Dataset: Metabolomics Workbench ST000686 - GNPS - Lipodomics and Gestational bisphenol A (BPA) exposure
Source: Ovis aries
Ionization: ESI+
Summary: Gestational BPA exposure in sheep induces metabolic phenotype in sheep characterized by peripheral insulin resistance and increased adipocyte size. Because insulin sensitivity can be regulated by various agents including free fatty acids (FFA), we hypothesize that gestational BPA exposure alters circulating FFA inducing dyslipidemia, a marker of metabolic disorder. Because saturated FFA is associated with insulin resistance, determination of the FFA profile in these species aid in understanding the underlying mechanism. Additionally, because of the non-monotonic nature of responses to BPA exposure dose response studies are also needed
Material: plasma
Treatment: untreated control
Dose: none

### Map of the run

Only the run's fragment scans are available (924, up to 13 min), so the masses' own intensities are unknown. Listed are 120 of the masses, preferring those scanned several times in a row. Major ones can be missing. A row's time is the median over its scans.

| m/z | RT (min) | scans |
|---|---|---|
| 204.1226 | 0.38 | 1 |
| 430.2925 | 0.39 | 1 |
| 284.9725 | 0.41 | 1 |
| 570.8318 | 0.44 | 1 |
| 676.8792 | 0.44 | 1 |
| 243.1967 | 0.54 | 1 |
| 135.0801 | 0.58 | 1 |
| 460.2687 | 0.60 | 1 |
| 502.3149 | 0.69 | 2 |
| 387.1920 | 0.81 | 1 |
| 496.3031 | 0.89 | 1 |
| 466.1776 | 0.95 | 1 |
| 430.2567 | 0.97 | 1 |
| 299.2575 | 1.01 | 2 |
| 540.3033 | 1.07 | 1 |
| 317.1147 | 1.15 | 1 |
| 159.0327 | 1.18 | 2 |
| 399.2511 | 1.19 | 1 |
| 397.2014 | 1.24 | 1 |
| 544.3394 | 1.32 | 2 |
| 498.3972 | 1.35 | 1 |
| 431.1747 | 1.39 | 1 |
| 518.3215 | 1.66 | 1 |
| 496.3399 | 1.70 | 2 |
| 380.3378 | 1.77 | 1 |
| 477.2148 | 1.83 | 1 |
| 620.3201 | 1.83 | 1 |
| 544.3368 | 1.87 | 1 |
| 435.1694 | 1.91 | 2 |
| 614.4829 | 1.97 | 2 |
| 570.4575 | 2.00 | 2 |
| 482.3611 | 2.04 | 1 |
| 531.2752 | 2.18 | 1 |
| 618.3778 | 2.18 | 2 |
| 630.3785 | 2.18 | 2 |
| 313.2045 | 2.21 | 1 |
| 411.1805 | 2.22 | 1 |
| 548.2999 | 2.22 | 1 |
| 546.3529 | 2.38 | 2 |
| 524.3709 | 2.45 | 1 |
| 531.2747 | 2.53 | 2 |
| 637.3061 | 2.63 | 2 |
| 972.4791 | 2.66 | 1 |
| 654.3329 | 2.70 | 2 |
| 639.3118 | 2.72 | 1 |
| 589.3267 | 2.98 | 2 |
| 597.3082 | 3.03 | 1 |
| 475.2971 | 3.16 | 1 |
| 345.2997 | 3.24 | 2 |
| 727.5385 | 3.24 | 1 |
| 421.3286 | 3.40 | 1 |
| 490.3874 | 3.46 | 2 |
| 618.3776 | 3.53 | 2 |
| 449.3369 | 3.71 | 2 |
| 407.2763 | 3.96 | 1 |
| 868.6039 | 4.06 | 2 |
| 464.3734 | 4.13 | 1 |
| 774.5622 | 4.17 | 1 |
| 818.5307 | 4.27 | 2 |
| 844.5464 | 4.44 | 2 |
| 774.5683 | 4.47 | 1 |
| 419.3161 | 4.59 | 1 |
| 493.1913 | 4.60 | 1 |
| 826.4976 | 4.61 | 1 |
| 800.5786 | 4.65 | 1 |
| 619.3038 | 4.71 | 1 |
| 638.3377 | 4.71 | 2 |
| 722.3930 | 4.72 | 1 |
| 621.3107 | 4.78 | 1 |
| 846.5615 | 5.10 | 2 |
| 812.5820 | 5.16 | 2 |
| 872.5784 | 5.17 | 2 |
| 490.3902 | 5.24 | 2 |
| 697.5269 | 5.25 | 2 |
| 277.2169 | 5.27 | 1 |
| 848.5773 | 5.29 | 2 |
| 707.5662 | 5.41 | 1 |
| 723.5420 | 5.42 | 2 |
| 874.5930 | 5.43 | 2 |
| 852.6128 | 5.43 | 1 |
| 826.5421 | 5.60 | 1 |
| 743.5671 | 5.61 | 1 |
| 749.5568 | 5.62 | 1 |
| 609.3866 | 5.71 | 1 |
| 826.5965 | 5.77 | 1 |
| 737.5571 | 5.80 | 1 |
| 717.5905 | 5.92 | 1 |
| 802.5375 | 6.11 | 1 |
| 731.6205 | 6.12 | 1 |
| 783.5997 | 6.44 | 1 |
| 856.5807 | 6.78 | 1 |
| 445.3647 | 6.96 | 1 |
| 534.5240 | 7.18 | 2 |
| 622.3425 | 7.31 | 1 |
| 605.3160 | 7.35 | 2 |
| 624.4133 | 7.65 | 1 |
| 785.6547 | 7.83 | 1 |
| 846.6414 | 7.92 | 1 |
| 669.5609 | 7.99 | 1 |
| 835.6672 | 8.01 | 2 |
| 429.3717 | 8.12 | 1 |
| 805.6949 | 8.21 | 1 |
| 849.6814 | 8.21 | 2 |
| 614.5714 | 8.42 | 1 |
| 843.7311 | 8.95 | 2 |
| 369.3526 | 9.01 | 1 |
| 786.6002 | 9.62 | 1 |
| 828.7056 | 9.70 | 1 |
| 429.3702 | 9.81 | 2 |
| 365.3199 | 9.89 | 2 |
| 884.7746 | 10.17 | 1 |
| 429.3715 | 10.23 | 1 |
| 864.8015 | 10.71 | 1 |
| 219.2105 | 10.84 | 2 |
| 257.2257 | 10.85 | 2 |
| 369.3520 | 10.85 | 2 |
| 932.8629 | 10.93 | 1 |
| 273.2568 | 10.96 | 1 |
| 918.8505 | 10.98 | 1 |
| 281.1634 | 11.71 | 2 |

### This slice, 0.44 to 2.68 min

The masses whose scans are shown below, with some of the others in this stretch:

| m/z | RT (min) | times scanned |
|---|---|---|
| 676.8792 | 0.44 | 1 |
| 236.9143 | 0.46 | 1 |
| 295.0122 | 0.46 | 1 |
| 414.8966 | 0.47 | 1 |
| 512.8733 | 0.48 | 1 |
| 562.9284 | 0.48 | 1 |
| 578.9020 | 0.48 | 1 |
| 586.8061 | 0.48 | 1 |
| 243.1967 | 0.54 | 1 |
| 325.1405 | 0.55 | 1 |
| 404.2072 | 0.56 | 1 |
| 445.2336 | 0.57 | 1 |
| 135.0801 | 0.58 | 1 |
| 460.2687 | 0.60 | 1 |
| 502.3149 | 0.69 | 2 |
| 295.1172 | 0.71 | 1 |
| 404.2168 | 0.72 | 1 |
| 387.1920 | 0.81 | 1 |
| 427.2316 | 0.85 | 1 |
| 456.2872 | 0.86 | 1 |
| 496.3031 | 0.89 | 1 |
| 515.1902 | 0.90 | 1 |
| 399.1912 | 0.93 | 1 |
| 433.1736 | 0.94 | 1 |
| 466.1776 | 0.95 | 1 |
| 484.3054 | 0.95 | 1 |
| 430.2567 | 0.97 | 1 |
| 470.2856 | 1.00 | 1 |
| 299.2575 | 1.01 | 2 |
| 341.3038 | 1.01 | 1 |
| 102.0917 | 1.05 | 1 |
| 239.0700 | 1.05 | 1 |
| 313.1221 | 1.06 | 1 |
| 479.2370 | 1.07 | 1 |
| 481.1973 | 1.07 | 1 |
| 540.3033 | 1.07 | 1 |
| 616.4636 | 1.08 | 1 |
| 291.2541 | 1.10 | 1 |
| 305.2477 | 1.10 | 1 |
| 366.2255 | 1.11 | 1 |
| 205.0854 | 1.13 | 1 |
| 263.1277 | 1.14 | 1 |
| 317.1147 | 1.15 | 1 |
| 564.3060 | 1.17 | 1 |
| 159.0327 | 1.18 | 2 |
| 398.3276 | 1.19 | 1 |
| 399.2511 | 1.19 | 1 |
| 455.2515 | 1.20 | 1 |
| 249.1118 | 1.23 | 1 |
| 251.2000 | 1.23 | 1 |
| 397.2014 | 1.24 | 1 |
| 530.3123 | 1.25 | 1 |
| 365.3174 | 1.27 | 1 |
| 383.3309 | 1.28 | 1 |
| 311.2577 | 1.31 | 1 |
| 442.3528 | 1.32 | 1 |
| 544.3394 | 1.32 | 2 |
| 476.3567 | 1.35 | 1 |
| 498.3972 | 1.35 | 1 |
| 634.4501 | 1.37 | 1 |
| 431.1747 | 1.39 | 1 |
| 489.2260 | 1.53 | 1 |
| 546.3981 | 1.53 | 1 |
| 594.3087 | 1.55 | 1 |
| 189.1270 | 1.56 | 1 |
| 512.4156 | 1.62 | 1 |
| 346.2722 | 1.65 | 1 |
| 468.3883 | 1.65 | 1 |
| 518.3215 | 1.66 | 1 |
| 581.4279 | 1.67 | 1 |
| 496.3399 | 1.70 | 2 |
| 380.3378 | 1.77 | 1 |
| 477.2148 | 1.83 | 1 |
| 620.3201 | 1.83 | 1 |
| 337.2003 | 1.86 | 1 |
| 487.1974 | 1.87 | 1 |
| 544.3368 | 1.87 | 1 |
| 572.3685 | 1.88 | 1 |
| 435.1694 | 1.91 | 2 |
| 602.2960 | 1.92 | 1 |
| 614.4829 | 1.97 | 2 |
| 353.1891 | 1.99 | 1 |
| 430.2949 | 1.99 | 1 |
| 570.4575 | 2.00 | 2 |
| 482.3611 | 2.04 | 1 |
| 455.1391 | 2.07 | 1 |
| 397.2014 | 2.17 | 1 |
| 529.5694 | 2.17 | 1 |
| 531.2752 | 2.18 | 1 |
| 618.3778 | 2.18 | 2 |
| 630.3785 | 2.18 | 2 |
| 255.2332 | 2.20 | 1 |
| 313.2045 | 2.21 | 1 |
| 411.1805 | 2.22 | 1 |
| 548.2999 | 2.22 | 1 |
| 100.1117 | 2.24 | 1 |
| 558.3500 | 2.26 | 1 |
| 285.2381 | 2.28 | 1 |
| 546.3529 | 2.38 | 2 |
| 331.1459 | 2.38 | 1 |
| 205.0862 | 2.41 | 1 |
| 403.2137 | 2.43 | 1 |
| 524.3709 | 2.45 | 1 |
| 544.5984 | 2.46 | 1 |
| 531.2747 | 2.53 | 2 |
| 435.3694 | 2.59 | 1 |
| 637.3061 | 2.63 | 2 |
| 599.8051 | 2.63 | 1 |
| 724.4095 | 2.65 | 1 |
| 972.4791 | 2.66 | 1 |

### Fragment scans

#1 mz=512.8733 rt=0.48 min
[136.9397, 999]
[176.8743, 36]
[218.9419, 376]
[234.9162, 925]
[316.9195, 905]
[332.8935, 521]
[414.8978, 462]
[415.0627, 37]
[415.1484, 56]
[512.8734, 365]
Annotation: Likely inorganic or metal-containing ion.

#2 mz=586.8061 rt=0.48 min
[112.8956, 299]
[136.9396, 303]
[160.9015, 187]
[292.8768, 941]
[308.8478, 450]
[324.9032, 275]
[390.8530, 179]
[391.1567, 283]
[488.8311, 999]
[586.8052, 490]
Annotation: Likely inorganic or metal-containing ion.

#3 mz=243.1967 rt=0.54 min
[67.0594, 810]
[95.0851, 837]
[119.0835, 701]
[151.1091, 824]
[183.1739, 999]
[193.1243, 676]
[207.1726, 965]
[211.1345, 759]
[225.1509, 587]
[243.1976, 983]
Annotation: Fragments with one fitting formula: 95.0851 C7H11+. Formula candidates: C14H27O3+, score 0.44.

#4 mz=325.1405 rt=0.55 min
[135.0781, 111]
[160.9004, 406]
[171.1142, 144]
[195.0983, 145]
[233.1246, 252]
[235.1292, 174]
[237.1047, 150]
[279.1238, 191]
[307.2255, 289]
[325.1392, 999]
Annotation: No annotation.

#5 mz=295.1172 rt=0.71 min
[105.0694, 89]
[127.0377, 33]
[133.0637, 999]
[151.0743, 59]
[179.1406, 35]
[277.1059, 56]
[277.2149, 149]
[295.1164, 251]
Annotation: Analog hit: Glucopyranose, 1-O-[(2E)-3-(2-hydroxyphenyl)-1-oxo-2-propen-1-yl]- | O=C(C=Cc1ccccc1O)OC1OC(CO)C(O)C(O)C1O | [M+H-H2O]+ | delta -13.9793 | +H2 -O. Ion formula C15H19O6+. The link is tentative.
Fragment ions: 105.0694: C8H9+ (loss of C7H10O6) | 127.0377: C6H7O3+ (loss of C9H12O3) | 133.0637: C9H9O+ (loss of C6H10O5) | 151.0743: C9H11O2+ (loss of C6H8O4) | 277.1059: C15H17O5+ (loss of H2O) | 295.1164: C15H19O6+ (precursor)

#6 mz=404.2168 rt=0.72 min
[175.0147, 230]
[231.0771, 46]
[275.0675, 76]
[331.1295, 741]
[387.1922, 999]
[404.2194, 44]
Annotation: Formula candidates: C21H30N3O5+, score 0.71. If C21H30N3O5+: fragment formulas: 387.1922 C21H27N2O5+, 331.1295 C17H19N2O5+, 275.0675 C13H11N2O5+, 231.0771 C12H11N2O3+.

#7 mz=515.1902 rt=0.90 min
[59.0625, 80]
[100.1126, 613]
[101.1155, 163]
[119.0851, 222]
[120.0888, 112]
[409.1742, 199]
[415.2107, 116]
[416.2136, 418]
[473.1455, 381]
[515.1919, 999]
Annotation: Fragments with one fitting formula: 119.0851 C9H11+, 100.1126 C6H14N+.

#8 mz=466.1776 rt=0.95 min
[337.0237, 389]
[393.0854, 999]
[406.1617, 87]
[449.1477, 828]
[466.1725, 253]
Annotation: Formula candidates: C23H27F3N3O2S+, score 0.20.

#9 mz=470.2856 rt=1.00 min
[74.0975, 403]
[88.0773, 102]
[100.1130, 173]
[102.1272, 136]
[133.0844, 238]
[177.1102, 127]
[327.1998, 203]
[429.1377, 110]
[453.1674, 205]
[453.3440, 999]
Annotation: Fragments with one fitting formula: 102.1272 C6H16N+, 100.1130 C6H14N+.

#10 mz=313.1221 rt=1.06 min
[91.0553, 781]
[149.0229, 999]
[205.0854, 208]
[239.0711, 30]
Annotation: Formula candidates: C19H18FO3+, score 0.65. If C19H18FO3+: fragments: 205.0854 C12H13O3+, 149.0229 C8H5O3+, 91.0553 C4H8FO+.

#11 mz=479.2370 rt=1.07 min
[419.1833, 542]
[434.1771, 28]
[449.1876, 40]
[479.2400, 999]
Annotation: Tentative composition C27H36NaO6+. This scan alone may not settle the call.
Fragment ions: 419.1833: C24H28NaO5+ (loss of C3H8O) | 479.2400: C27H36NaO6+ (precursor)

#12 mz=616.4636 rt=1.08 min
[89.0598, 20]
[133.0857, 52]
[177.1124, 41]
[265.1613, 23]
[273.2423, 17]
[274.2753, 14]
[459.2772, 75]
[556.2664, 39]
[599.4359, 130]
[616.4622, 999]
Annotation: Likely formula C30H62O11 ([M+NH4]+, ion C30H66NO11+). Class: Organooxygen compounds.
Structure candidates for C30H62O11 [M+NH4]+, most likely first: CCCCCCCCCCOCCOCCOCCOCCOCCOCCOCCOCCOCCOCCO (0.45) | CCCCCCC(CCC)OCCOCCOCCOCCOCCOCCOCCOCCOCCOCCO (0.05) | other (0.50)
Fragment ions: 89.0598: C4H9O2+ | 133.0857: C6H13O3+ | 177.1124: C8H17O4+ | 273.2423: C16H33O3+ | 274.2753: C16H36NO2+ | 459.2772: C20H43O11+ (loss of C10H23N) | 599.4359: C30H63O11+ (loss of NH3) | 616.4622: C30H66NO11+ (precursor)

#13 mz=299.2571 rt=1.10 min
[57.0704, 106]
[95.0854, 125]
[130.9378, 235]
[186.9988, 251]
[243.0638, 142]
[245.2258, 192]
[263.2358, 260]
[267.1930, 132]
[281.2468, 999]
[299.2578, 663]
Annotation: Likely formula C18H34O3 ([M+H]+, ion C18H35O3+). Class: Fatty Acyls.
Structure candidates for C18H34O3 [M+H]+, most likely first: 10-Oxooctadecanoic acid, CCCCCCCCC(=O)CCCCCCCCC(=O)O (0.16) | FA 18:1+1O, CCCCCCCCC1OC1CCCCCCCC(=O)O (0.07) | 9-Oxooctadecanoic acid, CCCCCCCCCC(=O)CCCCCCCC(=O)O (0.04) | 8-oxo-octadecanoic acid, CCCCCCCCCCC(=O)CCCCCCC(=O)O (0.04) | other (0.69)
Fragment ions: 57.0704: C4H9+ | 95.0854: C7H11+ | 245.2258: C18H29+ (loss of 3 H2O) | 263.2358: C18H31O+ (loss of 2 H2O) | 281.2468: C18H33O2+ (loss of H2O) | 299.2578: C18H35O3+ (precursor)

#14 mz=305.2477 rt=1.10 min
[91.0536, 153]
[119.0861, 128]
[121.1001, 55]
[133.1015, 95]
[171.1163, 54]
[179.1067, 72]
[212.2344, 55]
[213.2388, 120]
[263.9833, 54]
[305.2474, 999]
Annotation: Ion formula C20H33O2+; adduct and structure open.

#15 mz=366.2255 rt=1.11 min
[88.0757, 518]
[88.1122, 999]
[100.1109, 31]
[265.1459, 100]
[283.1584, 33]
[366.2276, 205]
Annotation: Fragments with one fitting formula: 88.1122 C5H14N+, 88.0757 C4H10NO+. Formula candidates: C20H32NO5+, score 0.33.

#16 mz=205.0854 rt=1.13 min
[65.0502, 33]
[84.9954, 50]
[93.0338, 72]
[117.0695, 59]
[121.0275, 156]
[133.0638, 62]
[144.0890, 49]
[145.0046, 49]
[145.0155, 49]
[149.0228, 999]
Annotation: Ion formula C12H13O3+; adduct and structure open. Class: Benzene and substituted derivatives.
Fragment ions: 93.0338: C6H5O+ (loss of C6H8O2) | 117.0695: C9H9+ (loss of C3H4O3) | 121.0275: C7H5O2+ (loss of C5H8O) | 133.0638: C9H9O+ (loss of C3H4O2) | 149.0228: C8H5O3+ (loss of C4H8)

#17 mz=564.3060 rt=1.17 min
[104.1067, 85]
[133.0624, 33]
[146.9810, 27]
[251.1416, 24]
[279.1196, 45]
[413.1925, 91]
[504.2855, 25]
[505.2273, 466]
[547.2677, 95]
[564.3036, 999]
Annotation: Ion formula C28H48NNaO7P+; adduct and structure open.

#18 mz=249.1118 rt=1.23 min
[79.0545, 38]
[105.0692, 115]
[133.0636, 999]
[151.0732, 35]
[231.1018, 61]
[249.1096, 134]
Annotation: Ion formula C14H17O4+; adduct and structure open.
Fragment ions: 105.0692: C8H9+ (loss of C6H8O4) | 133.0636: C9H9O+ (loss of C5H8O3) | 231.1018: C14H15O3+ (loss of H2O) | 249.1096: C14H17O4+ (precursor)

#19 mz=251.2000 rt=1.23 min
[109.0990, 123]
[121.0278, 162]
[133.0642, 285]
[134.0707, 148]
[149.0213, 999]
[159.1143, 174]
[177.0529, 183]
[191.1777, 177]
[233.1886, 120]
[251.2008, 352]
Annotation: Tentative composition C16H27O2+.

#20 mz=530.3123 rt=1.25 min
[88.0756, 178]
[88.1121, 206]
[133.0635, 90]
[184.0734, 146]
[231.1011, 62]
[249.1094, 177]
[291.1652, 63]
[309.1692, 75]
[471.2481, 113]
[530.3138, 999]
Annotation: Fragments with one fitting formula: 88.1121 C5H14N+, 88.0756 C4H10NO+.

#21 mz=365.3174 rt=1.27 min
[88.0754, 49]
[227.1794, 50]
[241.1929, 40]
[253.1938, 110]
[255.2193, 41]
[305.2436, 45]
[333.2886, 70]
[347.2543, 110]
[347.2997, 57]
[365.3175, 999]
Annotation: Tentative composition C27H41+. Another ion of the same compound would help confirm this.

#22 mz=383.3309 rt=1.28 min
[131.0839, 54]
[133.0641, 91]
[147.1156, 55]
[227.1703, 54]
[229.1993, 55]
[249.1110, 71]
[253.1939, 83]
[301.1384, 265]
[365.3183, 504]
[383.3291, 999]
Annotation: Ion formula C27H43O+; adduct and structure open. Class: Steroids and steroid derivatives.
Structure candidates for C27H42O [M+H]+, most likely first: 7-dehydrodesmosterol, CC(C)=CCCC(C)C1CCC2C3=CC=C4CC(O)CCC4(C)C3CCC21C (0.35) | CC=C(C)CCC(C)C1CCC2C3=CC=C4CC(O)CCC4(C)C3CCC21C (0.12) | CC(C)C(C)C=CCC1CCC2C3=CC=C4CC(O)CCC4(C)C3CCC12C (0.07) | other (0.46)
Fragment ions: 133.0641: C9H9O+ | 147.1156: C11H15+ | 253.1939: C19H25+ (loss of C8H18O) | 365.3183: C27H41+ (loss of H2O) | 383.3291: C27H43O+ (precursor)

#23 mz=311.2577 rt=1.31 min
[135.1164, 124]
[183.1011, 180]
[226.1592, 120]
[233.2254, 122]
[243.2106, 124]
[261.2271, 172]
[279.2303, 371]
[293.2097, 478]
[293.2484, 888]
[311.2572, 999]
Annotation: Ion formula C19H35O3+; adduct and structure open.
Fragment ions: 135.1164: C10H15+ (loss of C9H20O3) | 183.1011: C10H15O3+ (loss of C9H20) | 233.2254: C17H29+ (loss of C2H6O3) | 243.2106: C18H27+ | 279.2303: C18H31O2+ (loss of CH4O) | 293.2484: C19H33O2+ (loss of H2O) | 311.2572: C19H35O3+ (precursor)

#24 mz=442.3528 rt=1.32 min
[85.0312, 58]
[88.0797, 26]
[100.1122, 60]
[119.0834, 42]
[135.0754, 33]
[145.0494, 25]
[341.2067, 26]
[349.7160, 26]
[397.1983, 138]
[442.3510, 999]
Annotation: Tentative composition C25H48NO5+. This spectrum alone may not be enough to confirm it.

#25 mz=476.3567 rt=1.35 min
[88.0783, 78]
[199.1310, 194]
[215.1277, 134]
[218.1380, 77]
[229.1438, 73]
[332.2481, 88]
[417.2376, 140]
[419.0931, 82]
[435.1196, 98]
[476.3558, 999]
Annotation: Ion formula C23H51NNaO7+; adduct and structure open. Another ion of the same compound would help confirm this.

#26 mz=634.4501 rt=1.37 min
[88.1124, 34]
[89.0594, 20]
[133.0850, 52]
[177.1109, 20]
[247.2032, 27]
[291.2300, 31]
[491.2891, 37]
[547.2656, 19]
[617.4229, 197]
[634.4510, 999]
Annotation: [M+NH4]+ of C33H60O10; best candidate, uncertain: Nonoxynol-9, CCCCCCCCCc1ccc(OCCOCCOCCOCCOCCOCCOCCOCCOCCO)cc1. Class: Phenol ethers.
Structure candidates for C33H60O10 [M+NH4]+, most likely first: Nonoxynol-9, CCCCCCCCCc1ccc(OCCOCCOCCOCCOCCOCCOCCOCCOCCO)cc1 (0.62) | CCC(C)CCC(CC)c1ccc(OCCOCCOCCOCCOCCOCCOCCOCCOCCO)cc1 (0.07) | CCC(C)CC(C)(CC)c1ccc(OCCOCCOCCOCCOCCOCCOCCOCCOCCO)cc1 (0.06) | CCCCCCC(C)(C)c1ccc(OCCOCCOCCOCCOCCOCCOCCOCCOCCO)cc1 (0.04) | other (0.21)
Fragment ions: 89.0594: C4H9O2+ | 133.0850: C6H13O3+ | 177.1109: C8H17O4+ | 291.2300: C19H31O2+ | 617.4229: C33H61O10+ (loss of NH3) | 634.4510: C33H64NO10+ (precursor)

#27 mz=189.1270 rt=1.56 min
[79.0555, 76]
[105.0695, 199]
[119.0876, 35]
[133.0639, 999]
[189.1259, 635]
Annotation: Ion formula C13H17O+; adduct and structure open.
Structure candidates for C13H16O [M+H]+, most likely first: 1-(4-ethylphenyl)-3-methylbut-2-en-1-one, CCc1ccc(C(=O)C=C(C)C)cc1 (0.12) | other (0.88)
Fragment ions: 105.0695: C8H9+ (loss of C5H8O) | 133.0639: C9H9O+ (loss of C4H8) | 189.1259: C13H17O+ (precursor)

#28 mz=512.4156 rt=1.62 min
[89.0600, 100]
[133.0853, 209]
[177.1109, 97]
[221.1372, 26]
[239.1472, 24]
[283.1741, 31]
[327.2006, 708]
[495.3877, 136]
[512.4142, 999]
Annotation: Likely formula C26H54O8 ([M+NH4]+, ion C26H58NO8+).
Structure candidates for C26H54O8 [M+NH4]+, most likely first: Dodecylheptaglycol, CCCCCCCCCCCCOCCOCCOCCOCCOCCOCCOCCO (0.18) | CCCCCCCCCCC(C)OCCOCCOCCOCCOCCOCCOCCO (in silico) (0.07) | CCCCCCCC(CCCC)OCCOCCOCCOCCOCCOCCOCCO (0.06) | other (0.69)
Fragment ions: 89.0600: C4H9O2+ | 133.0853: C6H13O3+ | 177.1109: C8H17O4+ | 283.1741: C12H27O7+ | 327.2006: C14H31O8+ (loss of C12H27N) | 495.3877: C26H55O8+ (loss of NH3) | 512.4142: C26H58NO8+ (precursor)

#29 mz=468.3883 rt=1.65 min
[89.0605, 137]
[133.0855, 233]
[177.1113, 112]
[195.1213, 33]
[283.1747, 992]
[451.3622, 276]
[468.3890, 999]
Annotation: Likely formula C24H50O7 ([M+NH4]+, ion C24H54NO7+). Class: Organooxygen compounds.
Structure candidates for C24H50O7 [M+NH4]+, most likely first: Hexaethylene glycol monododecyl ether, CCCCCCCCCCCCOCCOCCOCCOCCOCCOCCO (0.45) | CCCCCCCCCCC(C)OCCOCCOCCOCCOCCOCCO (in silico) (0.04) | CCCCCCCC(CCCC)OCCOCCOCCOCCOCCOCCO (0.03) | other (0.48)
Fragment ions: 283.1747: C12H27O7+ (loss of C12H27N) | 451.3622: C24H51O7+ (loss of NH3) | 468.3890: C24H54NO7+ (precursor)

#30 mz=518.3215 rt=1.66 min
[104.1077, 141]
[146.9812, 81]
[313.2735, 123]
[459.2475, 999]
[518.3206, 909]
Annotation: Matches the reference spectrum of LPC 16:0: C24H50NO7P, ion [M+Na]+. Branching and the place of the chain on the backbone are not determined. Belongs to lysophosphatidylcholine.
Fragment ions: 104.1077: C5H14NO+ | 146.9812: C2H5NaO4P+ | 313.2735: C19H37O3+ | 459.2475: C21H41NaO7P+ (loss of C3H9N) | 518.3206: C24H50NNaO7P+ (precursor)

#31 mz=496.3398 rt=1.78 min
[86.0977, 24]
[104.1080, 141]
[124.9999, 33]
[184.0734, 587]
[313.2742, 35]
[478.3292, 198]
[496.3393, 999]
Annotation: Comes out with scan 30, and the two masses fit one molecule, C24H50NO7P, as [M+Na]+ there and [M+H]+ here. LPC 16:0, C24H50NO7P, [M+H]+; lysophosphatidylcholine by its class-specific fragments.
Fragment ions: 124.9999: C2H6O4P+ | 184.0734: C5H15NO4P+ | 313.2742: C19H37O3+ (loss of C5H14NO4P) | 478.3292: C24H49NO6P+ (loss of H2O) | 496.3393: C24H51NO7P+ (precursor)

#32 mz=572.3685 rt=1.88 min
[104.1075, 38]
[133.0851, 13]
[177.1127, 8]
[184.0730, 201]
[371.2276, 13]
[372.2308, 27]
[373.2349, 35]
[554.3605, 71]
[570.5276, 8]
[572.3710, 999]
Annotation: [M+H]+ of LPC 22:4, C30H54NO7P (rule-based lipid annotation).
Fragment ions: 104.1075: C5H14NO+ | 184.0730: C5H15NO4P+ | 372.2308: C19H35NO4P+ | 373.2349: C16H38O7P+ (loss of C14H17N) | 554.3605: C30H53NO6P+ (loss of H2O) | 572.3710: C30H55NO7P+ (precursor)

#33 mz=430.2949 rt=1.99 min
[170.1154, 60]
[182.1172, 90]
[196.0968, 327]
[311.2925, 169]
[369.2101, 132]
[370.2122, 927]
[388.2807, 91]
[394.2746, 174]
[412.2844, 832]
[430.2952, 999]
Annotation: Tentative composition C26H40NO4+.
Fragment ions: 182.1172: C10H16NO2+ | 196.0968: C10H14NO3+ | 370.2122: C23H30O4+• | 394.2746: C26H36NO2+ (loss of 2 H2O) | 412.2844: C26H38NO3+ (loss of H2O) | 430.2952: C26H40NO4+ (precursor)

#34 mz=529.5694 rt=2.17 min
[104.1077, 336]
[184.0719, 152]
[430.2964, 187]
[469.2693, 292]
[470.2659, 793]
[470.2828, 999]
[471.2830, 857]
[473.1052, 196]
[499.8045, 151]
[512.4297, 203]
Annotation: Fragments with one fitting formula: 104.1077 C5H14NO+.

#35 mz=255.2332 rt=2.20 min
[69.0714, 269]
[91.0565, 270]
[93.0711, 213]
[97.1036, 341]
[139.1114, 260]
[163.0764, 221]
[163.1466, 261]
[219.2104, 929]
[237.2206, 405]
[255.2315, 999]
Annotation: Ion formula C16H31O2+; adduct and structure open.

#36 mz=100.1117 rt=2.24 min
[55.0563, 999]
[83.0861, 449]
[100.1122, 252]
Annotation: Tentative composition C6H14N+. This scan alone may not settle the call. Some main peaks are unassigned, so the spectrum may be mixed.

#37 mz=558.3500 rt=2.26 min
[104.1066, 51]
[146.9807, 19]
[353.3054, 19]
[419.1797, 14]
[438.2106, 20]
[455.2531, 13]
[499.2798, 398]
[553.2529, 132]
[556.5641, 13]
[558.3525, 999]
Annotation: Likely the lipid LPC 19:1 (C27H54NO7P, [M+Na]+).
Fragment ions: 104.1066: C5H14NO+ | 146.9807: C2H5NaO4P+ | 353.3054: C22H41O3+ | 499.2798: C24H45NaO7P+ (loss of C3H9N) | 558.3525: C27H54NNaO7P+ (precursor)

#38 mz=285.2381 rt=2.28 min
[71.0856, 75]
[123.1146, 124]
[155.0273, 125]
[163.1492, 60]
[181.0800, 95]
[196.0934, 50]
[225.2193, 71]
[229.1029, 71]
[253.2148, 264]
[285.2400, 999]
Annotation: Fragments with one fitting formula: 71.0856 C5H11+.

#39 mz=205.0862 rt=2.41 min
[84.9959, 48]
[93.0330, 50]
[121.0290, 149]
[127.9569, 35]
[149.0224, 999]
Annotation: [M+H-H2O]+ of C12H14O4; probably Monobutyl phthalate, CCCCOC(=O)c1ccccc1C(=O)O or a near isomer.
Structure candidates for C12H14O4 [M+H-H2O]+, most likely first: Monobutyl phthalate, CCCCOC(=O)c1ccccc1C(=O)O (0.38) | other (0.62)
Fragment ions: 93.0330: C6H5O+ (loss of C6H8O2) | 121.0290: C7H5O2+ (loss of C5H8O) | 149.0224: C8H5O3+ (loss of C4H8)

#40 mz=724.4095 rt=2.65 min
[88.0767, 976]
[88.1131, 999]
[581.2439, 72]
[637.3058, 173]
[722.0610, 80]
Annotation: Fragments with one fitting formula: 88.1131 C5H14N+, 88.0767 C4H10NO+. Formula candidates: C34H62NO15+, score 0.17.

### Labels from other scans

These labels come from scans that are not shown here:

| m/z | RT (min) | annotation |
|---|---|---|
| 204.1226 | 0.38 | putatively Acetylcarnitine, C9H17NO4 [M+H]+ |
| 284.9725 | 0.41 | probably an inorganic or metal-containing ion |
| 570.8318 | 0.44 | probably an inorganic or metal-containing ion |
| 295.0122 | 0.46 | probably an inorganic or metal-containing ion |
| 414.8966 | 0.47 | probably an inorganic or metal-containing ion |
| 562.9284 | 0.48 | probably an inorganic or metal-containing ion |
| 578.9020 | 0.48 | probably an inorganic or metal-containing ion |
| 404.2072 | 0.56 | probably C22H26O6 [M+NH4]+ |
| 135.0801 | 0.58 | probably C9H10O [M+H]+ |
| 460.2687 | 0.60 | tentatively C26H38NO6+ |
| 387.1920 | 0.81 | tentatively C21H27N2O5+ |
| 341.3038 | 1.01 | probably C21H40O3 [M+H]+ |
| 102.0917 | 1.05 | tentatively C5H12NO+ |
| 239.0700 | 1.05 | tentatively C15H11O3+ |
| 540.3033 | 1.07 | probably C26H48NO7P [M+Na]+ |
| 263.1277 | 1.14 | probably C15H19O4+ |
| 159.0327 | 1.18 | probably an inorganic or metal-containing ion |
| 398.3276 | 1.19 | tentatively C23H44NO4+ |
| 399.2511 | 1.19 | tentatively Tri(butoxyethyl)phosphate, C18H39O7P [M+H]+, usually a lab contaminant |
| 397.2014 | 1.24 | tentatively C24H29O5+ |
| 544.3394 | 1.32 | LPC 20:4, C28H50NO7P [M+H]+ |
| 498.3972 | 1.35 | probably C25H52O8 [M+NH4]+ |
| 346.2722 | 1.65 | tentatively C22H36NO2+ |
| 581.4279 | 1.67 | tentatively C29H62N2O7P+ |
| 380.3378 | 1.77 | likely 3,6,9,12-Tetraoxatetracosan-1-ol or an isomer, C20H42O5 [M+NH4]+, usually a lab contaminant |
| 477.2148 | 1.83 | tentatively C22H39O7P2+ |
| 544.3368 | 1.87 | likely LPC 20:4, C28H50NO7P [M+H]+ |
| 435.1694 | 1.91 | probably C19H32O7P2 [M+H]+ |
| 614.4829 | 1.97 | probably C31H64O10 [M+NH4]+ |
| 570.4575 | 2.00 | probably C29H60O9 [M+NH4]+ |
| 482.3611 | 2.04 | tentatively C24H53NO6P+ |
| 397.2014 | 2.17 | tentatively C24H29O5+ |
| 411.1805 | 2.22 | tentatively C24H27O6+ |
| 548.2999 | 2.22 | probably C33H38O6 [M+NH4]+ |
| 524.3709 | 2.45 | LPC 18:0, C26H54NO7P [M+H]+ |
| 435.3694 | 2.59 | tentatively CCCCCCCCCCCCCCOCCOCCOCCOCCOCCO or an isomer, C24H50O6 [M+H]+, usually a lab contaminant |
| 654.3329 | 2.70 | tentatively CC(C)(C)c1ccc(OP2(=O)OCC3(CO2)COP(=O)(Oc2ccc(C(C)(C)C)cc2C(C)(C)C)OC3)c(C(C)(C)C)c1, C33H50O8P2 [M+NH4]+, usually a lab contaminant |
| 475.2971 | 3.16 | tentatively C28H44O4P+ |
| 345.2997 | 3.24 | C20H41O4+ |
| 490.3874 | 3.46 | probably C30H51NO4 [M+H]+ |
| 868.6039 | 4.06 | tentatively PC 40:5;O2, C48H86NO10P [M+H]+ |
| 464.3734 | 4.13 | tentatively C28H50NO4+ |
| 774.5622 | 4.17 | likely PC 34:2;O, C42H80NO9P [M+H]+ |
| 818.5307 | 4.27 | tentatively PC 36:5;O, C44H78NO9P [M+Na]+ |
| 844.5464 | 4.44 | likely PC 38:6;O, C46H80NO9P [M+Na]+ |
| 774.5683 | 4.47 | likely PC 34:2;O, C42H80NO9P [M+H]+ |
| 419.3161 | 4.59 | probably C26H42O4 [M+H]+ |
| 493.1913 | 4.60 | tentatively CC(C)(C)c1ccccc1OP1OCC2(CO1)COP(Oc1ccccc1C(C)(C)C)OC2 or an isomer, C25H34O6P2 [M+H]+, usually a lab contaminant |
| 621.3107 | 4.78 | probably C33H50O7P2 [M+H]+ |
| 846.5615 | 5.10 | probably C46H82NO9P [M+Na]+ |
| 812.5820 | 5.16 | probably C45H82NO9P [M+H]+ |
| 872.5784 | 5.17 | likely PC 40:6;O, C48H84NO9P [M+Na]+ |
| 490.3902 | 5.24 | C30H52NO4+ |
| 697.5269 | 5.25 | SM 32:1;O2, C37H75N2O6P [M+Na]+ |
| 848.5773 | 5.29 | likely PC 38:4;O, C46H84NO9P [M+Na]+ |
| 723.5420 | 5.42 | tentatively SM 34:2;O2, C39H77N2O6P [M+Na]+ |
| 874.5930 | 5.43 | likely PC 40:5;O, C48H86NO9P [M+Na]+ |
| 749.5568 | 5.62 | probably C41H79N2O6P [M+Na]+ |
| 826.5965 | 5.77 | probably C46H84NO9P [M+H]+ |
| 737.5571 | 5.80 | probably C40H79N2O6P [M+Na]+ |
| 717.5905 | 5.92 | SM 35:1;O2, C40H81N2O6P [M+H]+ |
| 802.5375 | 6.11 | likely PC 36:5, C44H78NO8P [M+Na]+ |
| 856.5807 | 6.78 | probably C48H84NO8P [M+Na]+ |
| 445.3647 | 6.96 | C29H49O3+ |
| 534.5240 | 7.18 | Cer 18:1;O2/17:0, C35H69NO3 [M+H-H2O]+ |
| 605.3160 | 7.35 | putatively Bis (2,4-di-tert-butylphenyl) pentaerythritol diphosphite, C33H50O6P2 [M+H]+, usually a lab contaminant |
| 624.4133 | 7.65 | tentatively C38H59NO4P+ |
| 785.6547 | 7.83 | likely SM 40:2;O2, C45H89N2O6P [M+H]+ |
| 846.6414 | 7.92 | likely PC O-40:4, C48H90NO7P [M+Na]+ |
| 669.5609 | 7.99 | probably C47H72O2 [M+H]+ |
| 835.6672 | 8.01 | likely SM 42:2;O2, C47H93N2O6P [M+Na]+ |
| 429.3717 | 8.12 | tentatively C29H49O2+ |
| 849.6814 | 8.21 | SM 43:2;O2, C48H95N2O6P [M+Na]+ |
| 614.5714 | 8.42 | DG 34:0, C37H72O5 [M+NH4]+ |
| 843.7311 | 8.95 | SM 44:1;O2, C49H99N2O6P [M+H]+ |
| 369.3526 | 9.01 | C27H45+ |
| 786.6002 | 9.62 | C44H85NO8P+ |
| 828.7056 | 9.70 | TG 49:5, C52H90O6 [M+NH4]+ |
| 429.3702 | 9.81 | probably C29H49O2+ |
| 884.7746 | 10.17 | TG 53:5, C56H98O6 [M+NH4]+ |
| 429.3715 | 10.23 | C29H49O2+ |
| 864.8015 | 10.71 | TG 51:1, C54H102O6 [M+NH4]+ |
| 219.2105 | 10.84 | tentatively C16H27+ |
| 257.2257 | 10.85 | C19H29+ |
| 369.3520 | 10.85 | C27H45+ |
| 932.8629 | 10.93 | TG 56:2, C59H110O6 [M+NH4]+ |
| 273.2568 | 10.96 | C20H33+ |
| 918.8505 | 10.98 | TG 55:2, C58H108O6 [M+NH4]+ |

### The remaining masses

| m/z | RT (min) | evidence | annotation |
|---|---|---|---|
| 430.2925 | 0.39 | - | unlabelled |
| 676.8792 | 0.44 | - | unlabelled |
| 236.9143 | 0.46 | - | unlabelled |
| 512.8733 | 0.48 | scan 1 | probably an inorganic or metal-containing ion |
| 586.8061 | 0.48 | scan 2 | probably an inorganic or metal-containing ion |
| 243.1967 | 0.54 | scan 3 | unlabelled |
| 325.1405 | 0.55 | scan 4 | unlabelled |
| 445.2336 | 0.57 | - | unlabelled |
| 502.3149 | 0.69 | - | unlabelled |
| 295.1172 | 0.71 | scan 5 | C15H19O6+ |
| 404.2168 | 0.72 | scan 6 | unlabelled |
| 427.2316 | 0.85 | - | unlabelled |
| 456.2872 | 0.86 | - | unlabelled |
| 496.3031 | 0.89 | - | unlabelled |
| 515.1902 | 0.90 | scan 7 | unlabelled |
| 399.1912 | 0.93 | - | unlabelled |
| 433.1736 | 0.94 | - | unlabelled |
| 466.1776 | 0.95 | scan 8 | unlabelled |
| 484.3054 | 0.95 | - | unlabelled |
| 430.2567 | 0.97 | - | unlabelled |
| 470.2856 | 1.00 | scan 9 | unlabelled |
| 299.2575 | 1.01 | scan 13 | probably C18H34O3 [M+H]+ |
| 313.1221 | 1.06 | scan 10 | unlabelled |
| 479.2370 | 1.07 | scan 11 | tentatively C27H36NaO6+ |
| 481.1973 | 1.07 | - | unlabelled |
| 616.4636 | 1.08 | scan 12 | probably C30H62O11 [M+NH4]+ |
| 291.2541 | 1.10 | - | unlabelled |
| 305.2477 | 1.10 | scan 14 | probably C20H33O2+ |
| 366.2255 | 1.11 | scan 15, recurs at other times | unlabelled (perhaps background, or a peak's tail) |
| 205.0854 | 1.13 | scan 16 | C12H13O3+ |
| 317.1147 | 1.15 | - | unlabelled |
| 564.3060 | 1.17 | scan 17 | probably C28H48NNaO7P+ |
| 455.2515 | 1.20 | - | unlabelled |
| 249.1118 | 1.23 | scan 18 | C14H17O4+ |
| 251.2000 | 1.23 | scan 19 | tentatively C16H27O2+ |
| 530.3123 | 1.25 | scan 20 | unlabelled |
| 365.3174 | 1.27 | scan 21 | tentatively C27H41+ |
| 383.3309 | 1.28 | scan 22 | C27H43O+ |
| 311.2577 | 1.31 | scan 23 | C19H35O3+ |
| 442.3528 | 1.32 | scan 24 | tentatively C25H48NO5+ |
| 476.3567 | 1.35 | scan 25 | probably C23H51NNaO7+ |
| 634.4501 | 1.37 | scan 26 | tentatively Nonoxynol-9, C33H60O10 [M+NH4]+, usually a lab contaminant |
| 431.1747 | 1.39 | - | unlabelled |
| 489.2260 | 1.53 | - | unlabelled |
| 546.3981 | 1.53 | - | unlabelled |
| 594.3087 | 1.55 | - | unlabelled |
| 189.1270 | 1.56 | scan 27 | C13H17O+ |
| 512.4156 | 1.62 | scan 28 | probably C26H54O8 [M+NH4]+, in a PEG-type series, so probably a contaminant |
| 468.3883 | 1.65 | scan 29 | probably C24H50O7 [M+NH4]+, in a PEG-type series, so probably a contaminant |
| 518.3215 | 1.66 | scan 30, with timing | probably [M+Na]+ of the molecule that gives 496.3399 (LPC 16:0) |
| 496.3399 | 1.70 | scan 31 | LPC 16:0, C24H50NO7P [M+H]+ |
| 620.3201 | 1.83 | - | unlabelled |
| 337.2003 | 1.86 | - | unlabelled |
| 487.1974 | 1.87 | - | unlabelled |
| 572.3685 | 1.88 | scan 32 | LPC 22:4, C30H54NO7P [M+H]+ |
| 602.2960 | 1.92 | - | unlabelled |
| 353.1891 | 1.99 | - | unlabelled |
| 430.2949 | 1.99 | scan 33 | tentatively C26H40NO4+ |
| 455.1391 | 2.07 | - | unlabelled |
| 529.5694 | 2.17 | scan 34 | unlabelled |
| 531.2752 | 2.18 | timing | probably [M+H]+ of the molecule that gives 548.2999 (C33H38O6) |
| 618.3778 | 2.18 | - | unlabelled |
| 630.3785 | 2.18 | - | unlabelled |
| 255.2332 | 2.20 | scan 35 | probably C16H31O2+ |
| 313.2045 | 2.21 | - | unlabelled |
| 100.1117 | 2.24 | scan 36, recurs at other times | tentatively C6H14N+ (the spectrum may be mixed) (perhaps background, or a peak's tail) |
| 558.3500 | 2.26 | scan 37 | likely LPC 19:1, C27H54NO7P [M+Na]+ |
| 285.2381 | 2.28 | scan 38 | unlabelled |
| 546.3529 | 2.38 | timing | probably [M+Na]+ of the molecule that gives 524.3709 (LPC 18:0) |
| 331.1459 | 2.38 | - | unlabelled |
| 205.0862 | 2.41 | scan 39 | likely Monobutyl phthalate or an isomer, C12H14O4 [M+H-H2O]+, usually a lab contaminant |
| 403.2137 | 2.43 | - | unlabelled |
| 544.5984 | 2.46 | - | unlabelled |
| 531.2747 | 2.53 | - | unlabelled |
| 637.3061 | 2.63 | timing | probably [M+H]+ of the molecule that gives 654.3329 (C33H50O8P2), usually a lab contaminant |
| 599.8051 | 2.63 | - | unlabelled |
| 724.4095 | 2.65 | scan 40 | unlabelled |
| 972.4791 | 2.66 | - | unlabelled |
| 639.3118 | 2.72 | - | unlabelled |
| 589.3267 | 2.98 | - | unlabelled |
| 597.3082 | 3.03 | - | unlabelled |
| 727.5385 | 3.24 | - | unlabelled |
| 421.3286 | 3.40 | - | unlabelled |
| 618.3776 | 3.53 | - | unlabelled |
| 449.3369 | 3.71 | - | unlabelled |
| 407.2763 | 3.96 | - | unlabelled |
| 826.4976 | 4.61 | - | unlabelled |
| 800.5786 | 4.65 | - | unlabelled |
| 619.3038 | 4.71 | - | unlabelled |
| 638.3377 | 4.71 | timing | probably [M+NH4]+ of the molecule that gives 621.3107 (C33H50O7P2) |
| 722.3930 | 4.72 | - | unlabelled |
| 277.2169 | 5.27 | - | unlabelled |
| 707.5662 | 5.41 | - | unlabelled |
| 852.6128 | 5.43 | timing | probably [M+H]+ of the molecule that gives 874.5930 (likely PC 40:5;O) |
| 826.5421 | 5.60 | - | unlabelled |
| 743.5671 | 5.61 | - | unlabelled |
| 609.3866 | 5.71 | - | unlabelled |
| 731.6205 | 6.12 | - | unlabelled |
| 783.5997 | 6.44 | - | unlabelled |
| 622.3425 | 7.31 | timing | probably [M+NH4]+ of the molecule that gives 605.3160 (C33H50O6P2), usually a lab contaminant |
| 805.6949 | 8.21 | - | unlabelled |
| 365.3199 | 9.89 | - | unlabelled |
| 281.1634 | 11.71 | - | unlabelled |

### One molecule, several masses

- At 1.70 min, 2 masses probably come from one molecule, LPC 16:0 (C24H50NO7P): 496.3399 [M+H]+ and 518.3215 [M+Na]+.
- At 2.22 min, 2 masses probably come from one molecule, C33H38O6: 548.2999 [M+NH4]+ and 531.2752 [M+H]+.
- At 2.45 min, 2 masses probably come from one molecule, LPC 18:0 (C26H54NO7P): 524.3709 [M+H]+ and 546.3529 [M+Na]+.
- At 2.70 min, 2 masses probably come from one molecule, tentatively CC(C)(C)c1ccc(OP2(=O)OCC3(CO2)COP(=O)(Oc2ccc(C(C)(C)C)cc2C(C)(C)C)OC3)c(C(C)(C)C)c1 (C33H50O8P2), usually a lab contaminant: 654.3329 [M+NH4]+ and 637.3061 [M+H]+.
- At 4.78 min, 2 masses probably come from one molecule, C33H50O7P2: 621.3107 [M+H]+ and 638.3377 [M+NH4]+.
- At 5.43 min, 2 masses probably come from one molecule, likely PC 40:5;O (C48H86NO9P): 874.5930 [M+Na]+ and 852.6128 [M+H]+.
- At 7.35 min, 2 masses probably come from one molecule, putatively Bis (2,4-di-tert-butylphenyl) pentaerythritol diphosphite (C33H50O6P2), usually a lab contaminant: 605.3160 [M+H]+ and 622.3425 [M+NH4]+.